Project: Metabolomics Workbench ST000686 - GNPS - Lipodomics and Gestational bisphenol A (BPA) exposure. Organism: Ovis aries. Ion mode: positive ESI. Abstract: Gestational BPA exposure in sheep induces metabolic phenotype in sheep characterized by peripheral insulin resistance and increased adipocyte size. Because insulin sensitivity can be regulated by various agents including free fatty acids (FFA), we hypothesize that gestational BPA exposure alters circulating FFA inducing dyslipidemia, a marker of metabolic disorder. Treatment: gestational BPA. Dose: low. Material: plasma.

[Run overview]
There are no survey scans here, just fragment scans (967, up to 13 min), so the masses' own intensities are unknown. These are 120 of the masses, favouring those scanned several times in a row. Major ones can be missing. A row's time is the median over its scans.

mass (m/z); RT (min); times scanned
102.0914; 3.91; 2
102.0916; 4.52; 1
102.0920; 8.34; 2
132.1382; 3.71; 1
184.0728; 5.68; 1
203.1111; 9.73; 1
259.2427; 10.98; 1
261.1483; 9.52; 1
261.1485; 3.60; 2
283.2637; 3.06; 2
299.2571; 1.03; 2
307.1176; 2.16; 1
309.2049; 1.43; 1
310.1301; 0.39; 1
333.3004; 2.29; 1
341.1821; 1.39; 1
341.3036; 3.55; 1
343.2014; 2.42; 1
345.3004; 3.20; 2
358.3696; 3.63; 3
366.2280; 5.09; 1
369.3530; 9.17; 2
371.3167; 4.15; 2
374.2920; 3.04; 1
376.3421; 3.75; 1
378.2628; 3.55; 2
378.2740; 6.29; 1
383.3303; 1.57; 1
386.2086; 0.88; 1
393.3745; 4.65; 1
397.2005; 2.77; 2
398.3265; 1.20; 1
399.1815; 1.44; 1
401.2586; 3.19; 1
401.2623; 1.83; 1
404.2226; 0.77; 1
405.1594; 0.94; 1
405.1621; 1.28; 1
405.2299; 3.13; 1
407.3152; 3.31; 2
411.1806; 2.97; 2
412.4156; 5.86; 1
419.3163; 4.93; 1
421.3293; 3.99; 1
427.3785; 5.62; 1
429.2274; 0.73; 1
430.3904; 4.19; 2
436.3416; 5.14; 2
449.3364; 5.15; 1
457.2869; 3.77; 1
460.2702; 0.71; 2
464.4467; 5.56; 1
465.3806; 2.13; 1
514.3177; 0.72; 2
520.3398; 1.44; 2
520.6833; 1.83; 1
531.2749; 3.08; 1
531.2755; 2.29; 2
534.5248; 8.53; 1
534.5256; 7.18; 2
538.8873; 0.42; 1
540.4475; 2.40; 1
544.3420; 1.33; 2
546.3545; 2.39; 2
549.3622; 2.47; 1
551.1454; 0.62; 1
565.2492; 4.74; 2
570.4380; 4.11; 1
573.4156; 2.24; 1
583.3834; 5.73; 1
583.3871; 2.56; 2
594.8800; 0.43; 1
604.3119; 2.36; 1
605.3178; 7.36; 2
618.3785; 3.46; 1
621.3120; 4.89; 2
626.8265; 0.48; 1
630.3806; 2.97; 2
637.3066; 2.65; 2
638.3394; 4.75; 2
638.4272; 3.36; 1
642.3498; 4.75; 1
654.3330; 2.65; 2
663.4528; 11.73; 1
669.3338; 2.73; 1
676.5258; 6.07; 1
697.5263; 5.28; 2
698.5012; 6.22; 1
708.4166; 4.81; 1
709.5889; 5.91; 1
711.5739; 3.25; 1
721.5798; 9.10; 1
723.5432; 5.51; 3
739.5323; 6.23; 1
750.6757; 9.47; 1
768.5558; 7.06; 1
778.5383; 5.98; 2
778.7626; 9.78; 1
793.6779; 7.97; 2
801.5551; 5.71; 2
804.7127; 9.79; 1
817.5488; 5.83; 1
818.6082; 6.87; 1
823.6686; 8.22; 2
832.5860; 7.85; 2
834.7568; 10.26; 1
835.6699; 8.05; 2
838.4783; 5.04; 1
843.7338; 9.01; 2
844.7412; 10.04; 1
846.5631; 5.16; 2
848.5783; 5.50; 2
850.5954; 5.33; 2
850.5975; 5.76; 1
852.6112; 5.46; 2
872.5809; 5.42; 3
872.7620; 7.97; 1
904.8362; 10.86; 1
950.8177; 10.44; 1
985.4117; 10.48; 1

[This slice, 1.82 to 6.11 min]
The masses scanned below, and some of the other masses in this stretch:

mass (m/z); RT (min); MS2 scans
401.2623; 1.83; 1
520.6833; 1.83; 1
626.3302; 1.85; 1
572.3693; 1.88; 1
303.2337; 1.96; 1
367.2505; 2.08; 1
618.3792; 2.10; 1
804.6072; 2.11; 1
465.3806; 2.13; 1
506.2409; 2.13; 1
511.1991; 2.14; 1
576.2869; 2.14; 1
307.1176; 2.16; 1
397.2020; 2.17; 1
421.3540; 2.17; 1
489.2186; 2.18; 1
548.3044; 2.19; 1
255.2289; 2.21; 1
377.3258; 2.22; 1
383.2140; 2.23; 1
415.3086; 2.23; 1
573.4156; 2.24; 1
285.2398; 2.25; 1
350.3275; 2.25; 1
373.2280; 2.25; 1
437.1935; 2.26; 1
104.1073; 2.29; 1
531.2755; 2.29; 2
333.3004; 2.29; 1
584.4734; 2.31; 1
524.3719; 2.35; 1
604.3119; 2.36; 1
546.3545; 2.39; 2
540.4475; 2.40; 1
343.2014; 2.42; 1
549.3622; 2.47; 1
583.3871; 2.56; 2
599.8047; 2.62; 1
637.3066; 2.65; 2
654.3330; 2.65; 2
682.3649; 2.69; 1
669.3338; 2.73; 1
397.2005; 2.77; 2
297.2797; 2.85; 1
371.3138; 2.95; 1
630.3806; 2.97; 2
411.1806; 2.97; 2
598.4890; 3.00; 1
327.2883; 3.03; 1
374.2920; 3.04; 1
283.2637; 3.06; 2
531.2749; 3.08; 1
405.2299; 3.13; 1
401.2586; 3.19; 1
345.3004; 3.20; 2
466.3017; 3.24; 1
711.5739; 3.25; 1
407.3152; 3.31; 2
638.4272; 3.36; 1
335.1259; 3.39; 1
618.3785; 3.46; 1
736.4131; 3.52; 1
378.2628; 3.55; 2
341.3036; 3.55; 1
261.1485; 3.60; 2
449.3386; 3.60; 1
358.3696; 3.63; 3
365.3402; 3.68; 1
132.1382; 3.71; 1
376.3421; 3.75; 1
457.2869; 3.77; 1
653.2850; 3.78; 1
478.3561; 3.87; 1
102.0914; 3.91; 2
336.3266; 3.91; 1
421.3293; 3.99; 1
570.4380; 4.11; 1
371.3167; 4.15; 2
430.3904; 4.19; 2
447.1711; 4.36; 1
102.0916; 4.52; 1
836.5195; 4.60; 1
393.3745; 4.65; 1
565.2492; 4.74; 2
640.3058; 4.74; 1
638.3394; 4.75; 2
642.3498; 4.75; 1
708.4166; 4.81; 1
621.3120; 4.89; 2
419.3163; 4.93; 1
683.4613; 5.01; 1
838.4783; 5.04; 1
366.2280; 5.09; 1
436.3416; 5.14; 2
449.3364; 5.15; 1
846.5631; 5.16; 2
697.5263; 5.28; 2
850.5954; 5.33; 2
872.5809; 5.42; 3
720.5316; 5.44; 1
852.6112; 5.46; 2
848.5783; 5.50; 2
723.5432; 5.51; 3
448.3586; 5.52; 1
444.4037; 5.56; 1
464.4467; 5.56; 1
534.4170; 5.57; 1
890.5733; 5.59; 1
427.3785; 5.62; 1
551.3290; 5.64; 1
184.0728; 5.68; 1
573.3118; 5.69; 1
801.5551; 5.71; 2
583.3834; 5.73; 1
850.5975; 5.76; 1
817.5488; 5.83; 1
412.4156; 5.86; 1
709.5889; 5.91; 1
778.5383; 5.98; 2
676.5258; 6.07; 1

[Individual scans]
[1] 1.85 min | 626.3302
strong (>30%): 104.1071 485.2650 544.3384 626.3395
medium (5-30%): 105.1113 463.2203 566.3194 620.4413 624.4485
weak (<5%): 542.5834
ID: Fragments with one fitting formula: 104.1071 C5H14NO+. Candidate ion formulas, none certain: C33H49NNaO9+ 0.14. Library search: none.

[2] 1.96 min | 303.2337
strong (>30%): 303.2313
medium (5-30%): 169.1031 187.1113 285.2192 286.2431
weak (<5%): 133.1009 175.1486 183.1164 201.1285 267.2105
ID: The ion is C20H31O2+.
Peak formulas, by exact mass: m/z 133.1009 C10H13+ | m/z 175.1486 C13H19+ | m/z 187.1113 C13H15O+ | m/z 201.1285 C14H17O+ | m/z 267.2105 C20H27+ (loss of 2 H2O) | m/z 285.2192 C20H29O+ (loss of H2O) | m/z 303.2313 precursor

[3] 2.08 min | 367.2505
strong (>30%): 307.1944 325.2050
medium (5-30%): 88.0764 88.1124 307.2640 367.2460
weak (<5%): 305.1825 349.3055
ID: Fragments with one fitting formula: 88.1124 C5H14N+, 88.0764 C4H10NO+. Formula: undetermined. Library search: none.

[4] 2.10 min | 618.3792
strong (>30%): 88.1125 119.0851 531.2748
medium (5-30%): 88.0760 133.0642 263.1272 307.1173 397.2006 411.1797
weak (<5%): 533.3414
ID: Fragments with one fitting formula: 119.0851 C9H11+, 88.1125 C5H14N+, 88.0760 C4H10NO+. Candidate ion formulas, none certain: C38H52NO6+ 0.21. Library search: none.

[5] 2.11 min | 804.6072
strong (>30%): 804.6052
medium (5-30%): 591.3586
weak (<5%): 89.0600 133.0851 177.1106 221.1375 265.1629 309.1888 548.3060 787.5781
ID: Tentative composition C40H86NO14+.
Peak formulas, by exact mass: m/z 89.0600 C4H9O2+ | m/z 133.0851 C6H13O3+ | m/z 177.1106 C8H17O4+ | m/z 221.1375 C10H21O5+ | m/z 265.1629 C12H25O6+ | m/z 591.3586 C26H55O14+ | m/z 787.5781 C40H83O14+ (loss of NH3) | m/z 804.6052 precursor
Chance of each structure for C40H82O14 [M+NH4]+: CCCCCCCCCCCCCCOCCOCCOCCOCCOCCOCCOCCOCCOCCOCCOCCOCCOCCO: 0.39 | something else: 0.61

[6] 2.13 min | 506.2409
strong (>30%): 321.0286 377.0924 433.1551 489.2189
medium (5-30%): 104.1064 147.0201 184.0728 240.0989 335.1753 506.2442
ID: C23H42NO7P2+; most likely C23H38O7P2 as [M+NH4]+. No structure assigned.
Peak formulas, by exact mass: m/z 147.0201 C5H8O3P+ | m/z 184.0728 C5H15NO4P+ | m/z 321.0286 C11H15O7P2+ | m/z 377.0924 C15H23O7P2+ | m/z 433.1551 C19H31O7P2+ (loss of C4H11N) | m/z 489.2189 C23H39O7P2+ (loss of NH3) | m/z 506.2442 precursor
Chance of each structure for C23H38O7P2 [M+NH4]+: CC(C)(C)c1cc(C(C)(C)C)c(OP2OCC3(CO2)COP(=O)(O)OC3)c(C(C)(C)C)c1 (in silico): 0.18 | something else: 0.82

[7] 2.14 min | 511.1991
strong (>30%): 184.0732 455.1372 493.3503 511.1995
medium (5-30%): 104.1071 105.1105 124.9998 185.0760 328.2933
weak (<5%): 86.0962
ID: Appears at about the same time as scan 6, and the two masses fit one molecule, C23H38O7P2, as [M+NH4]+ there and [M+Na]+ here. Going by this scan only: Precursor loses C4H8 to 455.1372. Fragments with one fitting formula: 104.1071 C5H14NO+. Formula: undetermined. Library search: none.

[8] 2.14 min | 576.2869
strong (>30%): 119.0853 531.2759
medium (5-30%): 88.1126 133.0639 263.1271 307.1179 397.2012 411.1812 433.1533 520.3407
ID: Fragments with one fitting formula: 119.0853 C9H11+, 88.1126 C5H14N+. Formula: undetermined. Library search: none.

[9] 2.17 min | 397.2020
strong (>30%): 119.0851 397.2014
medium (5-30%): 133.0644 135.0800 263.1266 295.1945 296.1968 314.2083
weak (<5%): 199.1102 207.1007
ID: Tentative composition C24H29O5+.
Peak formulas, by exact mass: m/z 119.0851 C9H11+ | m/z 133.0644 C9H9O+ | m/z 135.0800 C9H11O+ | m/z 263.1266 C15H19O4+ | m/z 397.2014 precursor
Chance of each structure for C24H30O6 [M+H-H2O]+: Dimethyldibenzylidene sorbitol, Cc1ccc(C2OC3COC(c4ccc(C)c(C)c4)OC3C(C(O)CO)O2)cc1C: 0.17 | something else: 0.83

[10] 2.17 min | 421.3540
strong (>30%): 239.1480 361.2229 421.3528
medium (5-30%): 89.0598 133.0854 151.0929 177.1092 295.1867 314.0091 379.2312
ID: Tentative composition C23H49O6+. Another ion of the same compound would help confirm this.
Peak formulas, by exact mass: m/z 239.1480 C10H23O6+ | m/z 421.3528 precursor

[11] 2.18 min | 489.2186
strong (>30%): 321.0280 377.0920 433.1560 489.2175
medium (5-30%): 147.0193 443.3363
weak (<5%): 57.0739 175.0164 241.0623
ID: Tentative composition C23H39O7P2+. Another ion of the same compound would help confirm this.
Peak formulas, by exact mass: m/z 147.0193 C5H8O3P+ | m/z 321.0280 C11H15O7P2+ | m/z 377.0920 C15H23O7P2+ | m/z 433.1560 C19H31O7P2+ (loss of C4H8) | m/z 489.2175 precursor

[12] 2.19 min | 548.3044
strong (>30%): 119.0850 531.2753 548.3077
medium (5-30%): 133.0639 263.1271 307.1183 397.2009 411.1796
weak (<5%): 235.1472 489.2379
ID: C33H42NO6+; most likely C33H38O6 as [M+NH4]+. No structure assigned.
Peak formulas, by exact mass: m/z 119.0850 C9H11+ | m/z 133.0639 C9H9O+ | m/z 263.1271 C15H19O4+ | m/z 307.1183 C16H19O6+ | m/z 397.2009 C24H29O5+ | m/z 411.1796 C24H27O6+ | m/z 531.2753 C33H39O6+ (loss of NH3)

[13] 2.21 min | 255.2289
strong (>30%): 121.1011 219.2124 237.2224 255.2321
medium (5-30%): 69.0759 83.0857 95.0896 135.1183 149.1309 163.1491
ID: Formula: undetermined. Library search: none.

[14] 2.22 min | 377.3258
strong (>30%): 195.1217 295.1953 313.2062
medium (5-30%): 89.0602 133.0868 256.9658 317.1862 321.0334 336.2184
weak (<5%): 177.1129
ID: Tentative composition C21H45O5+. This scan alone may not settle the call.

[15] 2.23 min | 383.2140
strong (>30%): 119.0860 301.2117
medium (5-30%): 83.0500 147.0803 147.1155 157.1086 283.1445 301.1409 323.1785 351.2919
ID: Fragments with one fitting formula: 119.0860 C9H11+, 83.0500 C5H7O+. Formula: undetermined. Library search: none.

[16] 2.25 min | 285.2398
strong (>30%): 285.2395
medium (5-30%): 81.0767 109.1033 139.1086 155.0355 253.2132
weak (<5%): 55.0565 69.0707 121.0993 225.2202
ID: Precursor loses CH4O to 253.2132. Fragments with one fitting formula: 69.0707 C5H9+. Formula: undetermined. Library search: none.

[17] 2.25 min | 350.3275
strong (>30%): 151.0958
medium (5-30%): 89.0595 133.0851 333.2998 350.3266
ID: [M+NH4]+ of C19H40O4; a weak lead is 2-[2-(2-tridecoxyethoxy)ethoxy]ethanol, CCCCCCCCCCCCCOCCOCCOCCO or something close to it.
Peak formulas, by exact mass: m/z 151.0958 C6H15O4+ | m/z 333.2998 C19H41O4+ (loss of NH3) | m/z 350.3266 precursor

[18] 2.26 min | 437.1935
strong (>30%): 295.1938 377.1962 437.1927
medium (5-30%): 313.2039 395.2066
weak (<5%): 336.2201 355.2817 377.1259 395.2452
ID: Candidate ion formulas, none certain: C22H30KN4O3+ 0.68. If right, neutral C22H30N4O3, [M+K]+. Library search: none.

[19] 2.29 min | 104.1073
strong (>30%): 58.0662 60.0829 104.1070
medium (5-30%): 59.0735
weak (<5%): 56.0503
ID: The ion is C5H14NO+.

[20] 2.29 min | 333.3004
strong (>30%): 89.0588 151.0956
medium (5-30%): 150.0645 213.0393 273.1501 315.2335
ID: Comes out with scan 17, and together they fit one molecule, C19H40O4, as [M+NH4]+ there and [M+H]+ here. That would make the ion C19H41O4+.
Peak formulas, by exact mass: m/z 151.0956 C6H15O4+
Chance of each structure for C19H40O4 [M+H]+: 2-[2-(2-tridecoxyethoxy)ethoxy]ethanol, CCCCCCCCCCCCCOCCOCCOCCO: 0.46 | 2-[2-[2-(11-methyldodecoxy)ethoxy]ethoxy]ethanol, CC(C)CCCCCCCCCCOCCOCCOCCO: 0.04 | something else: 0.50

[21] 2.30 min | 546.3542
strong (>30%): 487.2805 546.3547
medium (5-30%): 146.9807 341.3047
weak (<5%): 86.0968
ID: Tentatively the lipid LPC 18:0 (C26H54NO7P, [M+Na]+).
Peak formulas, by exact mass: m/z 146.9807 C2H5NaO4P+ | m/z 341.3047 C21H41O3+ | m/z 487.2805 C23H45NaO7P+ (loss of C3H9N) | m/z 546.3547 precursor

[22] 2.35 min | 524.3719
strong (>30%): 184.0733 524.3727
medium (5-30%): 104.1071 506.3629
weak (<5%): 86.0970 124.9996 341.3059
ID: Elutes with scan 21, and together they fit one molecule, C26H54NO7P, as [M+Na]+ there and [M+H]+ here. lysophosphatidylcholine; LPC 18:0; C26H54NO7P; [M+H]+.
Peak formulas, by exact mass: m/z 104.1071 C5H14NO+ | m/z 124.9996 C2H6O4P+ | m/z 184.0733 C5H15NO4P+ | m/z 506.3629 C26H53NO6P+ (loss of H2O) | m/z 524.3727 precursor

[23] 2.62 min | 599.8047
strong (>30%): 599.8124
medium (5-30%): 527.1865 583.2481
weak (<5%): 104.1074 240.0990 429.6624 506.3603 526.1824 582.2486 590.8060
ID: Fragments with one fitting formula: 104.1074 C5H14NO+. Formula: undetermined. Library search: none.

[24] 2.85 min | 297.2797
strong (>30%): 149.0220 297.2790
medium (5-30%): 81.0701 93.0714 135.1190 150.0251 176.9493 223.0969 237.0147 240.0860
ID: Tentative composition C19H37O2+.

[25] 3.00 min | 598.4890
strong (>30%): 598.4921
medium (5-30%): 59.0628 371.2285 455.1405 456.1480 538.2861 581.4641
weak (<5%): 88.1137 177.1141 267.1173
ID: Tentative composition C31H68NO9+. This scan alone may not settle the call.

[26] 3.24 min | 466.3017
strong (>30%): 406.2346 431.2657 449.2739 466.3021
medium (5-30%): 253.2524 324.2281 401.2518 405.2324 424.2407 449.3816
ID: Precursor loses NH3 to 449.2739. Formula: undetermined. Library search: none.

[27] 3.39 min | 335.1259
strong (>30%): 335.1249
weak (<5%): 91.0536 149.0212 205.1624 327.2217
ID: [M+Na]+ of C19H20O4: Benzyl butyl phthalate, CCCCOC(=O)c1ccccc1C(=O)OCc1ccccc1, or an isomer much like it.
Peak formulas, by exact mass: m/z 91.0536 C7H7+ | m/z 149.0212 C6H6NaO3+ | m/z 335.1249 precursor

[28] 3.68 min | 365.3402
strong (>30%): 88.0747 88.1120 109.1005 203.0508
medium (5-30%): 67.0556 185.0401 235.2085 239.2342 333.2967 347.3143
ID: Fragments with one fitting formula: 109.1005 C8H13+, 88.1120 C5H14N+, 88.0747 C4H10NO+. Formula: undetermined. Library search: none.

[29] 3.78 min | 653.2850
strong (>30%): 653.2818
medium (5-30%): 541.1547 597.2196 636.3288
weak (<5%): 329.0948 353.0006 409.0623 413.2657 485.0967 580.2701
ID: Formula only (level 4): C36H39F3N2O6, [M+H]+.
Peak formulas, by exact mass: m/z 485.0967 C24H16F3N2O6+ | m/z 541.1547 C28H24F3N2O6+ | m/z 580.2701 C34H37F3NO4+ (loss of C2H3NO2) | m/z 597.2196 C32H32F3N2O6+ (loss of C4H8) | m/z 653.2818 precursor

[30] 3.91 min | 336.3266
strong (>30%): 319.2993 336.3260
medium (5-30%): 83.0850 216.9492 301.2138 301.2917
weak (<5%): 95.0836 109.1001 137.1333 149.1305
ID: The ion is C22H42NO+.
Peak formulas, by exact mass: m/z 83.0850 C6H11+ | m/z 109.1001 C8H13+ | m/z 137.1333 C10H17+ | m/z 319.2993 C22H39O+ (loss of NH3) | m/z 336.3260 precursor

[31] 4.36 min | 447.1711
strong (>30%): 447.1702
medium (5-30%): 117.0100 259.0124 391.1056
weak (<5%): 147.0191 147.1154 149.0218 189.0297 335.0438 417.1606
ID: Precursor loses CH2O to 417.1606, C4H8 to 391.1056. Formula: undetermined. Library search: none.

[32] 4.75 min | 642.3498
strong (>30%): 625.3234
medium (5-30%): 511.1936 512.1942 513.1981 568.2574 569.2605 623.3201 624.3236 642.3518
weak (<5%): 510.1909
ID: Precursor loses NH3 to 625.3234. Candidate ion formulas, none certain: C36H49N3NaO6+ 0.11; C36H47F3N3O4+ 0.10. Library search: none.

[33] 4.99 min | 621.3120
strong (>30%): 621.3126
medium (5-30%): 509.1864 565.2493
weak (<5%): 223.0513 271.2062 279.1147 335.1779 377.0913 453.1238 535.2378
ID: Tentative composition C33H51O7P2+.
Peak formulas, by exact mass: m/z 223.0513 C11H12O3P+ | m/z 271.2062 C19H27O+ | m/z 377.0913 C15H23O7P2+ | m/z 453.1238 C21H27O7P2+ | m/z 509.1864 C25H35O7P2+ | m/z 535.2378 C28H41O6P2+ (loss of C5H10O) | m/z 565.2493 C29H43O7P2+ (loss of C4H8) | m/z 621.3126 precursor
Chance of each structure for C33H50O7P2 [M+H]+: CC(C)(C)c1ccc(OP2OCC3(CO2)COP(=O)(Oc2ccc(C(C)(C)C)cc2C(C)(C)C)OC3)c(C(C)(C)C)c1: 0.39 | something else: 0.61

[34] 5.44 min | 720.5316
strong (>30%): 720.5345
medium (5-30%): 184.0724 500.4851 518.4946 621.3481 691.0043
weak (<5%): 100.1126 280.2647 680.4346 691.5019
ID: Fragments with one fitting formula: 100.1126 C6H14N+. Formula: undetermined. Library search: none.

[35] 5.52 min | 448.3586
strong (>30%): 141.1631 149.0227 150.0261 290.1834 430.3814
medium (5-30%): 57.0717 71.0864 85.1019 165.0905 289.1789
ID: Fragments with one fitting formula: 141.1631 C10H21+, 85.1019 C6H13+, 71.0864 C5H11+. Formula: undetermined. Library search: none.

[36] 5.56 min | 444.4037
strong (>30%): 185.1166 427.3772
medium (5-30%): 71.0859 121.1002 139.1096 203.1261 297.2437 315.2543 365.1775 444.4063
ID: C26H54NO4+; most likely C26H50O4 as [M+NH4]+. No structure assigned. Class: Fatty Acyls.
Peak formulas, by exact mass: m/z 71.0859 C5H11+ | m/z 121.1002 C9H13+ | m/z 185.1166 C10H17O3+ | m/z 203.1261 C10H19O4+ | m/z 315.2543 C18H35O4+ | m/z 427.3772 C26H51O4+ (loss of NH3) | m/z 444.4063 precursor

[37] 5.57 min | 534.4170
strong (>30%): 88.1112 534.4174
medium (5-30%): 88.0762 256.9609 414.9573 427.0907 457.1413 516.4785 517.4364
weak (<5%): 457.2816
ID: Fragments with one fitting formula: 88.1112 C5H14N+, 88.0762 C4H10NO+. Candidate ion formulas, none certain: C32H56NO5+ 0.23. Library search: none.

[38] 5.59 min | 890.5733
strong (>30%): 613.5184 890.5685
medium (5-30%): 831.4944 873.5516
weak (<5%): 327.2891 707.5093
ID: [M+NH4]+ of PI 37:4, C46H81O13P (rule-based lipid annotation).
Peak formulas, by exact mass: m/z 327.2891 C20H39O3+ | m/z 613.5184 C40H69O4+ | m/z 831.4944 C43H76O13P+ (loss of C3H9N) | m/z 873.5516 C46H82O13P+ (loss of NH3) | m/z 890.5685 precursor

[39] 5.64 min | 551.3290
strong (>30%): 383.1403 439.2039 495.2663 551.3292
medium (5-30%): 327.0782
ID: [M+H]+ of C34H47O4P; best candidate, uncertain: bis(2,4-ditert-butylphenyl) phenyl phosphate, CC(C)(C)c1ccc(OP(=O)(Oc2ccccc2)Oc2ccc(C(C)(C)C)cc2C(C)(C)C)c(C(C)(C)C)c1.
Peak formulas, by exact mass: m/z 327.0782 C18H16O4P+ | m/z 383.1403 C22H24O4P+ | m/z 439.2039 C26H32O4P+ | m/z 495.2663 C30H40O4P+ (loss of C4H8) | m/z 551.3292 precursor
Chance of each structure for C34H47O4P [M+H]+: bis(2,4-ditert-butylphenyl) phenyl phosphate, CC(C)(C)c1ccc(OP(=O)(Oc2ccccc2)Oc2ccc(C(C)(C)C)cc2C(C)(C)C)c(C(C)(C)C)c1: 0.55 | something else: 0.45

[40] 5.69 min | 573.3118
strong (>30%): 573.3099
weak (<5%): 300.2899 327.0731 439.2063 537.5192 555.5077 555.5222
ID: Comes out with scan 39, and together they fit one molecule, C34H47O4P, as [M+H]+ there and [M+Na]+ here. The ion is then C34H47NaO4P+.

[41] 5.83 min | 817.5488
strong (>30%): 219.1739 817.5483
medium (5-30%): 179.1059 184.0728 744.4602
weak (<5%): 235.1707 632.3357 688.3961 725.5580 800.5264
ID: The ion is C48H73N4O7+.
Peak formulas, by exact mass: m/z 179.1059 C11H15O2+ | m/z 219.1739 C15H23O+ | m/z 235.1707 C15H23O2+ | m/z 688.3961 C40H54N3O7+ | m/z 744.4602 C44H62N3O7+ (loss of C4H11N) | m/z 817.5483 precursor
Chance of each structure for C48H69N3O7 [M+NH4]+: CC(C)(C)c1cc(Cn2c(=O)n(Cc3cc(C(C)(C)C)c(O)c(C(C)(C)C)c3)c(=O)n(Cc3cc(C(C)(C)C)c(O)c(C(C)(C)CO)c3)c2=O)cc(C(C)(C)C)c1O (in silico): 0.08 | CC(C)(C)c1cc(Cn2c(=O)n(Cc3cc(C(C)(C)C)c(O)c(C(C)(C)C)c3)c(=O)n(Cc3cc(C(C)(C)C)c(O)c(C(C)(C)C)c3O)c2=O)cc(C(C)(C)C)c1O (in silico): 0.06 | something else: 0.86

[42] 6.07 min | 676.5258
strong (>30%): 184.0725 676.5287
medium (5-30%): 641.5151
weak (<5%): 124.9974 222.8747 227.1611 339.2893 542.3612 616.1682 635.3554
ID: Lipid: PC O-29:1 (C37H74NO7P, [M+H]+).
Peak formulas, by exact mass: m/z 184.0725 C5H15NO4P+ | m/z 339.2893 C21H39O3+ | m/z 676.5287 precursor

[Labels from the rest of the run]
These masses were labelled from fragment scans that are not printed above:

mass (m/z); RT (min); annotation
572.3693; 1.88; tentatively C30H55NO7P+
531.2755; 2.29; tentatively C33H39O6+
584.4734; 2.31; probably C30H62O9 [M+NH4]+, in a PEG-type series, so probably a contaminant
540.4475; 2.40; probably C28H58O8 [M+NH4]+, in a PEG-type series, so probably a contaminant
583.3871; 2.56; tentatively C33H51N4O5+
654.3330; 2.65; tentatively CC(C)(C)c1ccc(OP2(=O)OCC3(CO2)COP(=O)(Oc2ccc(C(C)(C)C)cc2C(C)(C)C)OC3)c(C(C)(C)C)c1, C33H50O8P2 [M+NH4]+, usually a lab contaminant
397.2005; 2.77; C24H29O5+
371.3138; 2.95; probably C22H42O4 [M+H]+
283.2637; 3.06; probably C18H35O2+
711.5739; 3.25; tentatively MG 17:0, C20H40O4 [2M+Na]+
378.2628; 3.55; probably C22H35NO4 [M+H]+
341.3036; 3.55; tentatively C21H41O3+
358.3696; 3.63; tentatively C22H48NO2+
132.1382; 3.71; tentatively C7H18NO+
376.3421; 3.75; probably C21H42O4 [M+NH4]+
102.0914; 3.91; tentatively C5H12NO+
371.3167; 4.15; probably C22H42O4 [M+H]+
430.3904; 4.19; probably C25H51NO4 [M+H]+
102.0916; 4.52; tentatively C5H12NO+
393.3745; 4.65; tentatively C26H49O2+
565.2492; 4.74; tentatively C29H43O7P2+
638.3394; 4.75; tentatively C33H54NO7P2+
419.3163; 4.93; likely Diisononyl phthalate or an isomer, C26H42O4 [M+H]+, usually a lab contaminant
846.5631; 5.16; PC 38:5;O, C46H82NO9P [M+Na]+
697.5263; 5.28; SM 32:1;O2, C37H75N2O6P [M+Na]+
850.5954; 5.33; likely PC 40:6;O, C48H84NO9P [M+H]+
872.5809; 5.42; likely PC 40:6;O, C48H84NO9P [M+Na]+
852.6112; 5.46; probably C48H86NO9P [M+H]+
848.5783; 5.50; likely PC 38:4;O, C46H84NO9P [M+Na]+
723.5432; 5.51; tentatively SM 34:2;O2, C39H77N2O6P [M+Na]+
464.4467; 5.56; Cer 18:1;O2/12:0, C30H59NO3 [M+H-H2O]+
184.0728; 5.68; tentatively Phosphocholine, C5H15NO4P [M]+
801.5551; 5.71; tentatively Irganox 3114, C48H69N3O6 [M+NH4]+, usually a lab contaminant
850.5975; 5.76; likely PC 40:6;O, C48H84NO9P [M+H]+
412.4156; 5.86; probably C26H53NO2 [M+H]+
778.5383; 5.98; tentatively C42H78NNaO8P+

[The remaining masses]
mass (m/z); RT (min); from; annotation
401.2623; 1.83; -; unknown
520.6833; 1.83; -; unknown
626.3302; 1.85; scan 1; unknown
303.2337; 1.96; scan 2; C20H31O2+
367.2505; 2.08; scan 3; unknown
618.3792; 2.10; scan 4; unknown
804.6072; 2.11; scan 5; tentatively C40H86NO14+
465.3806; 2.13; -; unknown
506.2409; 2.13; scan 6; probably C23H38O7P2 [M+NH4]+
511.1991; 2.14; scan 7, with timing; probably [M+Na]+ of the molecule that gives 506.2409 (C23H38O7P2)
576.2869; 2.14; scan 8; unknown
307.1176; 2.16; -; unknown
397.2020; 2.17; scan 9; tentatively C24H29O5+
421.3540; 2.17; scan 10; tentatively C23H49O6+
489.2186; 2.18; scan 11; tentatively C23H39O7P2+
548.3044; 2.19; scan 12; probably C33H38O6 [M+NH4]+
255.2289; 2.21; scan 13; unknown
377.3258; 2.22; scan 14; tentatively C21H45O5+
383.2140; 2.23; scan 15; unknown
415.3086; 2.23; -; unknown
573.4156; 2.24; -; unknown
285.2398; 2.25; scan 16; unknown
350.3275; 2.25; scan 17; tentatively 2-[2-(2-tridecoxyethoxy)ethoxy]ethanol or an isomer, C19H40O4 [M+NH4]+, usually a lab contaminant
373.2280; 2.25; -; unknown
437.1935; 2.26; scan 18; unknown
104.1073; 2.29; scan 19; probably C5H14NO+
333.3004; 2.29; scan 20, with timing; probably [M+H]+ of the molecule that gives 350.3275 (tentatively 2-[2-(2-tridecoxyethoxy)ethoxy]ethanol or an isomer), usually a lab contaminant
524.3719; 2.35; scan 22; LPC 18:0, C26H54NO7P [M+H]+
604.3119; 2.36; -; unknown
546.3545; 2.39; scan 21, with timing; probably [M+Na]+ of the molecule that gives 524.3719 (LPC 18:0)
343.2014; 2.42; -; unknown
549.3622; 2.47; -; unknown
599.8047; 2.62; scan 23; unknown
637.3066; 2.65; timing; probably [M+H]+ of the molecule that gives 654.3330 (C33H50O8P2), usually a lab contaminant
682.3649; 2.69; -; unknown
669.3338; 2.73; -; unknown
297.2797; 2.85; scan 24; tentatively C19H37O2+
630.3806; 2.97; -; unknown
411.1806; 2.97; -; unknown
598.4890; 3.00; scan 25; tentatively C31H68NO9+
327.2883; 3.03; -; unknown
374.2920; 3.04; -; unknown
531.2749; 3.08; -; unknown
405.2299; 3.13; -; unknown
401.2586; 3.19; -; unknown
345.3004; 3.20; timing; probably [M+H]+ of the molecule that gives 711.5739 (tentatively MG 17:0)
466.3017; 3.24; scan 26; unknown
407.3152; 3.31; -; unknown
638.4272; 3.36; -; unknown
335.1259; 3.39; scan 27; Benzyl butyl phthalate or an isomer, C19H20O4 [M+Na]+, usually a lab contaminant
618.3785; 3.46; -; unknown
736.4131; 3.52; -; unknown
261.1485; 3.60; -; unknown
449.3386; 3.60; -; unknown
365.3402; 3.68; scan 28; unknown
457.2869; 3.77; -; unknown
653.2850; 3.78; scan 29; probably C36H39F3N2O6 [M+H]+
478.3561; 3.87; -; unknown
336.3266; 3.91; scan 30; C22H42NO+
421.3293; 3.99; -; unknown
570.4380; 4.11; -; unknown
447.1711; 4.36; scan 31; unknown
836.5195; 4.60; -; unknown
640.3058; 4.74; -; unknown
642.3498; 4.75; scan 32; unknown
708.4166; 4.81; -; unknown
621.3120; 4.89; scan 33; tentatively C33H51O7P2+
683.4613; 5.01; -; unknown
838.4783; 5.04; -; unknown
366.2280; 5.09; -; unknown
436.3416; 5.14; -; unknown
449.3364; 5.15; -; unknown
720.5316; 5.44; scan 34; unknown
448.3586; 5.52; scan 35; unknown
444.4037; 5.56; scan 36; probably C26H50O4 [M+NH4]+
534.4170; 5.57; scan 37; unknown
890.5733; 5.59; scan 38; PI 37:4, C46H81O13P [M+NH4]+
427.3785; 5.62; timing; probably [M+H]+ of the molecule that gives 444.4037 (C26H50O4)
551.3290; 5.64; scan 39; tentatively bis(2,4-ditert-butylphenyl) phenyl phosphate, C34H47O4P [M+H]+, usually a lab contaminant
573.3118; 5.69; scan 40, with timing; probably [M+Na]+ of the molecule that gives 551.3290 (tentatively bis(2,4-ditert-butylphenyl) phenyl phosphate), usually a lab contaminant
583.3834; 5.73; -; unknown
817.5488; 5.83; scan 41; C48H73N4O7+
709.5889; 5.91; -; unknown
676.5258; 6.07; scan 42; PC O-29:1, C37H74NO7P [M+H]+

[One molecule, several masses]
- At 2.13 min, 2 masses probably come from one molecule, C23H38O7P2: 506.2409 [M+NH4]+ and 511.1991 [M+Na]+.
- At 2.25 min, 2 masses probably come from one molecule, tentatively 2-[2-(2-tridecoxyethoxy)ethoxy]ethanol or an isomer (C19H40O4), usually a lab contaminant: 350.3275 [M+NH4]+ and 333.3004 [M+H]+.
- At 2.35 min, 2 masses probably come from one molecule, LPC 18:0 (C26H54NO7P): 524.3719 [M+H]+ and 546.3545 [M+Na]+.
- At 2.65 min, 2 masses probably come from one molecule, tentatively CC(C)(C)c1ccc(OP2(=O)OCC3(CO2)COP(=O)(Oc2ccc(C(C)(C)C)cc2C(C)(C)C)OC3)c(C(C)(C)C)c1 (C33H50O8P2), usually a lab contaminant: 654.3330 [M+NH4]+ and 637.3066 [M+H]+.
- At 3.25 min, 2 masses probably come from one molecule, tentatively MG 17:0 (C20H40O4): 711.5739 [2M+Na]+ and 345.3004 [M+H]+.
- At 5.56 min, 2 masses probably come from one molecule, C26H50O4: 444.4037 [M+NH4]+ and 427.3785 [M+H]+.
- At 5.64 min, 2 masses probably come from one molecule, tentatively bis(2,4-ditert-butylphenyl) phenyl phosphate (C34H47O4P), usually a lab contaminant: 551.3290 [M+H]+ and 573.3118 [M+Na]+.